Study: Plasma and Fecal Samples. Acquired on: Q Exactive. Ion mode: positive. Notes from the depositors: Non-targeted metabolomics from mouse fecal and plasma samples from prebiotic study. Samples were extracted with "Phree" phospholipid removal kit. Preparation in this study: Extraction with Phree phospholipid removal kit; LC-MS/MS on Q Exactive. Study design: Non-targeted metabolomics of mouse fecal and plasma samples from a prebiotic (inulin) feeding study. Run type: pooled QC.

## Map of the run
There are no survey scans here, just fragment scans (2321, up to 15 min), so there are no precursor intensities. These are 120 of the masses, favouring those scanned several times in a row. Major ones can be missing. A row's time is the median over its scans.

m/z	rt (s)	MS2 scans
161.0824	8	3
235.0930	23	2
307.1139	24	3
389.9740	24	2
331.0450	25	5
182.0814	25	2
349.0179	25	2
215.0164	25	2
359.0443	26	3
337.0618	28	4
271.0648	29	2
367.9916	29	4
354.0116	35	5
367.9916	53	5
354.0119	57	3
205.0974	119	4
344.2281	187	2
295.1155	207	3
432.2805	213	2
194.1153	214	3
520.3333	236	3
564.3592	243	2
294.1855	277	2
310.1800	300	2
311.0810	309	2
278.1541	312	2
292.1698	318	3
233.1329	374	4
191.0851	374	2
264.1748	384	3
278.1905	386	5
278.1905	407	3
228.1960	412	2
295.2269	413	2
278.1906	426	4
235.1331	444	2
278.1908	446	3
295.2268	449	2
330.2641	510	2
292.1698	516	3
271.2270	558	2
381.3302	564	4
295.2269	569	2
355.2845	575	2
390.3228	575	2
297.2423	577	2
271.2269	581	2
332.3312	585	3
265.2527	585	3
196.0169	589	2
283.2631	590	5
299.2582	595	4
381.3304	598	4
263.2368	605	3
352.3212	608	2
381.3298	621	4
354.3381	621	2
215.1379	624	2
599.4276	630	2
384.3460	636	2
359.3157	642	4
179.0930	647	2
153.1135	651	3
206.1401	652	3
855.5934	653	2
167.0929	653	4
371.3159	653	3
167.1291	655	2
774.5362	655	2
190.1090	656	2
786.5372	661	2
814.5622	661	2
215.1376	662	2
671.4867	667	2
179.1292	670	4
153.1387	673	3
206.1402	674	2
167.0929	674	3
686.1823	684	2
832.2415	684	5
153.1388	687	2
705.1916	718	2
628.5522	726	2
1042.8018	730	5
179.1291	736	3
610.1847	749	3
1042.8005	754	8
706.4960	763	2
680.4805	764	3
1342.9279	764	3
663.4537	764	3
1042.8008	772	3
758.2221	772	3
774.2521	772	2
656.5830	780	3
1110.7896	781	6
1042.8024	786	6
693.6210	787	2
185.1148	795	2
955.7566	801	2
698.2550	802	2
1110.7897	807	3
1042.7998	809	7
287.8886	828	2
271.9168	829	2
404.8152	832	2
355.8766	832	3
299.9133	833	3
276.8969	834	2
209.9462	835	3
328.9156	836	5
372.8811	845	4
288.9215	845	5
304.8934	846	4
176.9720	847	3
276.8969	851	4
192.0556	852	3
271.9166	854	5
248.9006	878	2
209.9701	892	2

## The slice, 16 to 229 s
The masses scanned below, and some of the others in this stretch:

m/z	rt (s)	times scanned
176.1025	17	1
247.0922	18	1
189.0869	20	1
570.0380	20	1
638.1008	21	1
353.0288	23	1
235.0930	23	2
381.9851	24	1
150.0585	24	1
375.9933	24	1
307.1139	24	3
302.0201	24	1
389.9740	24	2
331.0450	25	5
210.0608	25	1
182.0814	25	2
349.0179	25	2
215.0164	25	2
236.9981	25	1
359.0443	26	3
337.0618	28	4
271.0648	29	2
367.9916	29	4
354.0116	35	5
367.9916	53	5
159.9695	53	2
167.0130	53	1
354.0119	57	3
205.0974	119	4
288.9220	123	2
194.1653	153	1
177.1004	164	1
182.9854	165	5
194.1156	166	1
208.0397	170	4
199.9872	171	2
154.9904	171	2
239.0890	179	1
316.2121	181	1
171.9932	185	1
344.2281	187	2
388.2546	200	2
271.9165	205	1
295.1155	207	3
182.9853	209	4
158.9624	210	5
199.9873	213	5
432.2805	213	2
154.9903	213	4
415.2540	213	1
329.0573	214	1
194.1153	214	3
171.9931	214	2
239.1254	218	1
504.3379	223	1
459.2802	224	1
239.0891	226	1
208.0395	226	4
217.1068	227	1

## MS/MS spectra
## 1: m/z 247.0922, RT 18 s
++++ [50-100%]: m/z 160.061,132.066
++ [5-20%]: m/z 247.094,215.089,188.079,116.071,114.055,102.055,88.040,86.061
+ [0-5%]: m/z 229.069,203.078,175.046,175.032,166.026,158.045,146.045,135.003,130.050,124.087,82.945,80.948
The ion is C9H15N2O6+. Confidence 1.00. Likely class: Carboxylic acids and derivatives.
Annotated peaks: 86.061 C4H8NO+; 88.040 C3H6NO2+; 102.055 C4H8NO2+; 114.055 C5H8NO2+; 116.071 C5H10NO2+; 132.066 C5H10NO3+; 160.061 C6H10NO4+ (loss of C3H5NO2); 247.094 C9H15N2O6+ precursor
Structure candidates, most likely first: 17% O=C(O)CN(CO)CCN(CC(=O)O)CC(=O)O as [M+H-H2O]+; 6% C=[N+](CCN(CC(=O)O)CC(=O)O)CC(=O)O as [M]+; 77% not listed

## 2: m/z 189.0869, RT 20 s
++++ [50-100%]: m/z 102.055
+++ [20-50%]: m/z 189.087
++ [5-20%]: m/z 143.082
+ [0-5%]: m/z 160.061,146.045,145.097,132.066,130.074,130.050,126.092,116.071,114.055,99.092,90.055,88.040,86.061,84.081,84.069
The ion is C7H13N2O4+. Confidence 0.98. Likely class: Carboxylic acids and derivatives. Possibly formed in the source.
Annotated peaks: 102.055 C4H8NO2+ (loss of C3H5NO2); 114.055 C5H8NO2+ (loss of C2H5NO2); 132.066 C5H10NO3+ (loss of C2H3NO); 143.082 C6H11N2O2+ (loss of CH2O2); 160.061 C6H10NO4+ (loss of CH3N); 189.087 C7H13N2O4+ precursor

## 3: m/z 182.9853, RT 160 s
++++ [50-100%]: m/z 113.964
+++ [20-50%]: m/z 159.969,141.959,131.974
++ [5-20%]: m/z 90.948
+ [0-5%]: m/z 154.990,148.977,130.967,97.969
Reads as inorganic or metal-containing ion. Confidence 0.80.

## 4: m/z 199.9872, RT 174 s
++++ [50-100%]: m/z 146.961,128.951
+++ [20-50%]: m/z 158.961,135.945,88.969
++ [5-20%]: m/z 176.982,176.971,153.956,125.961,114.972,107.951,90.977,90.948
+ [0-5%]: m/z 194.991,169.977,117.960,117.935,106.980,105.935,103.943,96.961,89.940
Reads as inorganic or metal-containing ion. Confidence 0.80.

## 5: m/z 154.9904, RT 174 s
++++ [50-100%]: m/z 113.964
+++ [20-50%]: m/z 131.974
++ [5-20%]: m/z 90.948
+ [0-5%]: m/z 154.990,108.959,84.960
Reads as inorganic or metal-containing ion. Confidence 0.80.

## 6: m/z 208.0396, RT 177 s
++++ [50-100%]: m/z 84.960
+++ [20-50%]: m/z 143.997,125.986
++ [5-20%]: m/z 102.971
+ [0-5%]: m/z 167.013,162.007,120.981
Probably not a sample metabolite as such: calcium adduct ion, CaC7H10N3O2+. Confidence 0.80.

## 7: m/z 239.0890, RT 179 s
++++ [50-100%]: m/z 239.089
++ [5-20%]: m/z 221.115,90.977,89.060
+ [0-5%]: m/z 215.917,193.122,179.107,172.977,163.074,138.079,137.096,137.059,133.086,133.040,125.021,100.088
Best ion formula, uncertain: C10H16NaO5+. A better scan would help confirm this.

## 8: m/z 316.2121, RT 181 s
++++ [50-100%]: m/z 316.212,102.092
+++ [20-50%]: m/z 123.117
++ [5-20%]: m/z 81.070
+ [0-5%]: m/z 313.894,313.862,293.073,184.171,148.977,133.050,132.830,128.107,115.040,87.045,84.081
Likely formula C16H29NO5 ([M+H]+, ion C16H30NO5+). Confidence 0.90. Likely class: Fatty Acyls.
Annotated peaks: 81.070 C6H9+; 84.081 C5H10N+; 87.045 C4H7O2+; 102.092 C5H12NO+; 123.117 C9H15+; 316.212 C16H30NO5+ precursor
Structure candidates for C16H29NO5 [M+H]+, most likely first: 11% COC(=O)CCC(=O)OCCN1C(C)(C)CC(O)CC1(C)C; 3% CC1(C)CC(OC(=O)CCCC(=O)O)CC(C)(C)N1CCO (in silico); 3% COC(=O)CCC(=O)OC1CC(C)(C)N(CCO)C(C)(C)C1 (in silico); 83% not listed

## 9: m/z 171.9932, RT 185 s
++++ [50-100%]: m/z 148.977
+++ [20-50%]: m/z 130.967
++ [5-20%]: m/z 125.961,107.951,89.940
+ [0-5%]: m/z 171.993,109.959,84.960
Reads as inorganic or metal-containing ion. Confidence 0.80.

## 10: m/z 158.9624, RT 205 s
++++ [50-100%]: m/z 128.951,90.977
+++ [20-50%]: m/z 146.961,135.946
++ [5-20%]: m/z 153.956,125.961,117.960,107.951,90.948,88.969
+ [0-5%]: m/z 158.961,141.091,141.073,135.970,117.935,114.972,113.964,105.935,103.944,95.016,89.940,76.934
Reads as salt cluster ion. Confidence 0.80.

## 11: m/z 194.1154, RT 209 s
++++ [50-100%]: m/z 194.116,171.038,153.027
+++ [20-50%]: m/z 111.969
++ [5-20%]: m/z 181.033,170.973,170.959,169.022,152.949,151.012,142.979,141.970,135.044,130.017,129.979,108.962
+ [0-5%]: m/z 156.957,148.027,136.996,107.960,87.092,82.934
The ion is C9H17NNaO2+. Another ion of the same compound would help confirm this. Much of the strong signal is not assigned to this ion.

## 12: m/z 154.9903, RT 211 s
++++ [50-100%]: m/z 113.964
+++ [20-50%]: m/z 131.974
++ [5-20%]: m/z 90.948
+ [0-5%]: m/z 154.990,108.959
Reads as inorganic or metal-containing ion. Confidence 0.80.

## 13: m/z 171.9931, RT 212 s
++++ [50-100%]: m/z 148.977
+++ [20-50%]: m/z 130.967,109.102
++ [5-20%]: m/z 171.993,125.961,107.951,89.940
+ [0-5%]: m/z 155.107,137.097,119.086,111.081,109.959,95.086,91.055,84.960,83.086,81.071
Reads as inorganic or metal-containing ion. Confidence 0.80.

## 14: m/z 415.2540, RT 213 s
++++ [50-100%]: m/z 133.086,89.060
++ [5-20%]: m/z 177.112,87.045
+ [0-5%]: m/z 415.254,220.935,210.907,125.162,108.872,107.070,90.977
Nonaethylene glycol, OCCOCCOCCOCCOCCOCCOCCOCCOCCO; C18H38O10, [M+H]+. No standard was run. Confidence 0.92. Likely class: Organooxygen compounds.
Annotated peaks: 87.045 C4H7O2+; 89.060 C4H9O2+ (piece *CCOCCO); 133.086 C6H13O3+ (piece *CCOCCOCCO); 177.112 C8H17O4+ (piece *CCOCCOCCOCCO); 415.254 C18H39O10+ precursor
Structure candidates for C18H38O10 [M+H]+, most likely first: 92% Nonaethylene glycol, OCCOCCOCCOCCOCCOCCOCCOCCOCCO; 8% not listed

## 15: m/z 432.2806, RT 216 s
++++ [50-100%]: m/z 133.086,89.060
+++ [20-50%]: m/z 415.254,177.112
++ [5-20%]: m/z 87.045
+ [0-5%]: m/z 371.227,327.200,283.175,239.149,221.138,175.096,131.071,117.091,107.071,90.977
Elutes with scan 14, and the two masses fit one molecule, C18H38O10, as [M+H]+ there and [M+NH4]+ here. [M+NH4]+ of C18H38O10, probably Nonaethylene glycol, OCCOCCOCCOCCOCCOCCOCCOCCOCCO. Confidence 0.88. Likely class: Organooxygen compounds.
Annotated peaks: 87.045 C4H7O2+; 89.060 C4H9O2+ (piece *CCOCCO); 133.086 C6H13O3+ (piece *CCOCCOCCO); 177.112 C8H17O4+ (piece *CCOCCOCCOCCO); 415.254 C18H39O10+ (loss of NH3)
Structure candidates for C18H38O10 [M+NH4]+, most likely first: 88% Nonaethylene glycol, OCCOCCOCCOCCOCCOCCOCCOCCOCCO; 12% not listed

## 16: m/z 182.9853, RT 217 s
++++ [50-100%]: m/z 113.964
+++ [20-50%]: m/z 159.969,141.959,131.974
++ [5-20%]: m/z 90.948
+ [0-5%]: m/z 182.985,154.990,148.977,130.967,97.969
Reads as inorganic or metal-containing ion. Confidence 0.80.

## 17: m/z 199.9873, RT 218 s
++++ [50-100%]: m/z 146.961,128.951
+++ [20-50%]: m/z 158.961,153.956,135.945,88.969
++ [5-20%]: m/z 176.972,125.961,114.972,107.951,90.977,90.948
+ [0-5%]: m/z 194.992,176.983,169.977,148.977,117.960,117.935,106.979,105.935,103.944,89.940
Reads as inorganic or metal-containing ion. Confidence 0.80.

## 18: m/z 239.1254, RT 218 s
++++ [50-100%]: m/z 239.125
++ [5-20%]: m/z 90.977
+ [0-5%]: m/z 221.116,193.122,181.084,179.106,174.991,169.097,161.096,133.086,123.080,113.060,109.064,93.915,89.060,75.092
Best ion formula, uncertain: C11H20NaO4+. A better scan would help confirm this.

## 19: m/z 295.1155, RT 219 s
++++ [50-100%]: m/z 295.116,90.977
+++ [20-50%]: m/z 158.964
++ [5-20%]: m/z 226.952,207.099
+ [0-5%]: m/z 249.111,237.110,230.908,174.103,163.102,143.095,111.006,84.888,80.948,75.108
Best ion formula, uncertain: C13H20NaO6+. Another ion of the same compound would help confirm this. Much of the strong signal is not assigned to this ion.

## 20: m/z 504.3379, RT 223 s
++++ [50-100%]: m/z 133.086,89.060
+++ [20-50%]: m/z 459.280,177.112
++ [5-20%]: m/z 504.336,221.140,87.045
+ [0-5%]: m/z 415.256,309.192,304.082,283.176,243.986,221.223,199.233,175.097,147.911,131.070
[M+NH4]+ of C22H46O11; best candidate, uncertain: CCOCCOCCOCCOCCOCCOCCOCCOCCOCCOCCO. Confidence 0.64. Likely class: Organooxygen compounds.
Annotated peaks: 87.045 C4H7O2+; 89.060 C4H9O2+; 133.086 C6H13O3+; 177.112 C8H17O4+; 221.140 C10H21O5+; 459.280 C20H43O11+ (loss of C2H7N); 504.336 C22H50NO11+ precursor
Structure candidates for C22H46O11 [M+NH4]+, most likely first: 64% CCOCCOCCOCCOCCOCCOCCOCCOCCOCCOCCO; 3% OCCOCCOCCOCCOCCCCOCCOCCOCCOCCOCCO; 33% not listed

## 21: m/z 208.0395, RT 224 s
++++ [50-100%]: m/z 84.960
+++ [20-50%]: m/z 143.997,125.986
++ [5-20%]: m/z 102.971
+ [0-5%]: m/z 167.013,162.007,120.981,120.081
Probably not a sample metabolite as such: calcium adduct ion, CaC7H10N3O2+. Confidence 0.80.

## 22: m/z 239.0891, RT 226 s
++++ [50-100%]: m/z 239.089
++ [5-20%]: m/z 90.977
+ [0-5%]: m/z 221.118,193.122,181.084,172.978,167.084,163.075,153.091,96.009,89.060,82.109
The ion is C10H16NaO5+. Another ion of the same compound would help confirm this.

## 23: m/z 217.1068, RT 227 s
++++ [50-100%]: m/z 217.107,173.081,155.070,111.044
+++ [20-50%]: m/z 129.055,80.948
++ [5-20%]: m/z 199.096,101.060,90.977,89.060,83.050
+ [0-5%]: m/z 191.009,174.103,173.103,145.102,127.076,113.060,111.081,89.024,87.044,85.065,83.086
[M+H]+ of C10H16O5; best candidate, uncertain: Lactone G (AA-DEG), O=C1CCCCC(=O)OCCOCCO1. Confidence 0.62.
Annotated peaks: 83.050 C5H7O+; 85.065 C5H9O+; 89.060 C4H9O2+; 101.060 C5H9O2+; 111.044 C6H7O2+; 127.076 C7H11O2+ (loss of C3H6O3); 129.055 C6H9O3+ (loss of C4H8O2); 155.070 C8H11O3+ (loss of C2H6O2); 173.081 C8H13O4+ (loss of C2H4O); 199.096 C10H15O4+ (loss of H2O); 217.107 C10H17O5+ precursor
Structure candidates for C10H16O5 [M+H]+, most likely first: 62% Lactone G (AA-DEG), O=C1CCCCC(=O)OCCOCCO1; 38% not listed

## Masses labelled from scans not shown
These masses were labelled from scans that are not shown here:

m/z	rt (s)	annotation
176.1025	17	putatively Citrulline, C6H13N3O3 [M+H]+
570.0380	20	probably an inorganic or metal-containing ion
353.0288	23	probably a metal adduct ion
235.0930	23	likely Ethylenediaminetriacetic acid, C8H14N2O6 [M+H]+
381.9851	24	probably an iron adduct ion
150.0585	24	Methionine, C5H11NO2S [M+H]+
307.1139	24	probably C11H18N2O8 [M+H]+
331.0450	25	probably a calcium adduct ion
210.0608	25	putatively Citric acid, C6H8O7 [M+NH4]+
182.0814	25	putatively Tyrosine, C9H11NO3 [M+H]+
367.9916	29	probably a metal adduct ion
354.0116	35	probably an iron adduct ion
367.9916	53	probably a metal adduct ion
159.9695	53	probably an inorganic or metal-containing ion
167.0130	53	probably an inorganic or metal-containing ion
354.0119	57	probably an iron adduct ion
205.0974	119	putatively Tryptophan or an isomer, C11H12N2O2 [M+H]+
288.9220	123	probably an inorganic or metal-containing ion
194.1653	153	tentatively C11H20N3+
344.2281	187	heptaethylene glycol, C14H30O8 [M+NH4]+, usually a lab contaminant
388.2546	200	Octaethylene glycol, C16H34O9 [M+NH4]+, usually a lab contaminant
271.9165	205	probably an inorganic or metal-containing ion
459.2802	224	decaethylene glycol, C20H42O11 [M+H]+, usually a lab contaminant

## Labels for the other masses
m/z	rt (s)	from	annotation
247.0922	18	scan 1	C9H15N2O6+
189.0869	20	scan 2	C7H13N2O4+
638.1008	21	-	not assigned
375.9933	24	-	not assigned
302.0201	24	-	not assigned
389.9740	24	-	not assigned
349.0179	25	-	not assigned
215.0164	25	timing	probably [M+Na]+ of the molecule that gives 210.0608 (putatively Citric acid)
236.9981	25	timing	probably [M+2Na-H]+ of the molecule that gives 210.0608 (putatively Citric acid)
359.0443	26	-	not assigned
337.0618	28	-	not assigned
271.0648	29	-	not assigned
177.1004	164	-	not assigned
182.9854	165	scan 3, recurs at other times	probably an inorganic or metal-containing ion (perhaps background, or a peak's tail)
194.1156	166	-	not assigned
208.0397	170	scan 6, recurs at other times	probably a calcium adduct ion (perhaps background, or a peak's tail)
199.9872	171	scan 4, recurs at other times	probably an inorganic or metal-containing ion (perhaps background, or a peak's tail)
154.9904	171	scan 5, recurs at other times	probably an inorganic or metal-containing ion (perhaps background, or a peak's tail)
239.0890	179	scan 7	tentatively C10H16NaO5+
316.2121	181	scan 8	probably C16H29NO5 [M+H]+
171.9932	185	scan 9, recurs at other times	probably an inorganic or metal-containing ion (perhaps background, or a peak's tail)
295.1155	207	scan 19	tentatively C13H20NaO6+ (the spectrum may be mixed)
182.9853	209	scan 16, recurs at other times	probably an inorganic or metal-containing ion (perhaps background, or a peak's tail)
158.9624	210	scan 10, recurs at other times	probably a salt cluster ion (perhaps background, or a peak's tail)
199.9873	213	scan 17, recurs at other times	probably an inorganic or metal-containing ion (perhaps background, or a peak's tail)
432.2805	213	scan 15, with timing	probably [M+NH4]+ of the molecule that gives 415.2540 (Nonaethylene glycol), usually a lab contaminant
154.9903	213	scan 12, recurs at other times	probably an inorganic or metal-containing ion (perhaps background, or a peak's tail)
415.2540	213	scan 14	Nonaethylene glycol, C18H38O10 [M+H]+, usually a lab contaminant
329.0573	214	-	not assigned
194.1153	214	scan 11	probably C9H17NNaO2+ (the spectrum may be mixed)
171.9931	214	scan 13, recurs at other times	probably an inorganic or metal-containing ion (perhaps background, or a peak's tail)
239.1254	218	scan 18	tentatively C11H20NaO4+
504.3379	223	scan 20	tentatively CCOCCOCCOCCOCCOCCOCCOCCOCCOCCOCCO, C22H46O11 [M+NH4]+, usually a lab contaminant
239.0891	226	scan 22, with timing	probably [M+Na]+ of the molecule that gives 217.1068 (tentatively Lactone G (AA-DEG)), usually a lab contaminant
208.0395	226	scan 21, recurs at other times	probably a calcium adduct ion (perhaps background, or a peak's tail)
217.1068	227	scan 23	tentatively Lactone G (AA-DEG), C10H16O5 [M+H]+, usually a lab contaminant

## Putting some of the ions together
- At 25 s, 3 masses probably come from one molecule, putatively Citric acid (C6H8O7): 210.0608 [M+NH4]+, 215.0164 [M+Na]+ and 236.9981 [M+2Na-H]+.
- At 213 s, 2 masses probably come from one molecule, Nonaethylene glycol (C18H38O10), usually a lab contaminant: 415.2540 [M+H]+ and 432.2805 [M+NH4]+.
- At 227 s, 2 masses probably come from one molecule, tentatively Lactone G (AA-DEG) (C10H16O5), usually a lab contaminant: 217.1068 [M+H]+ and 239.0891 [M+Na]+.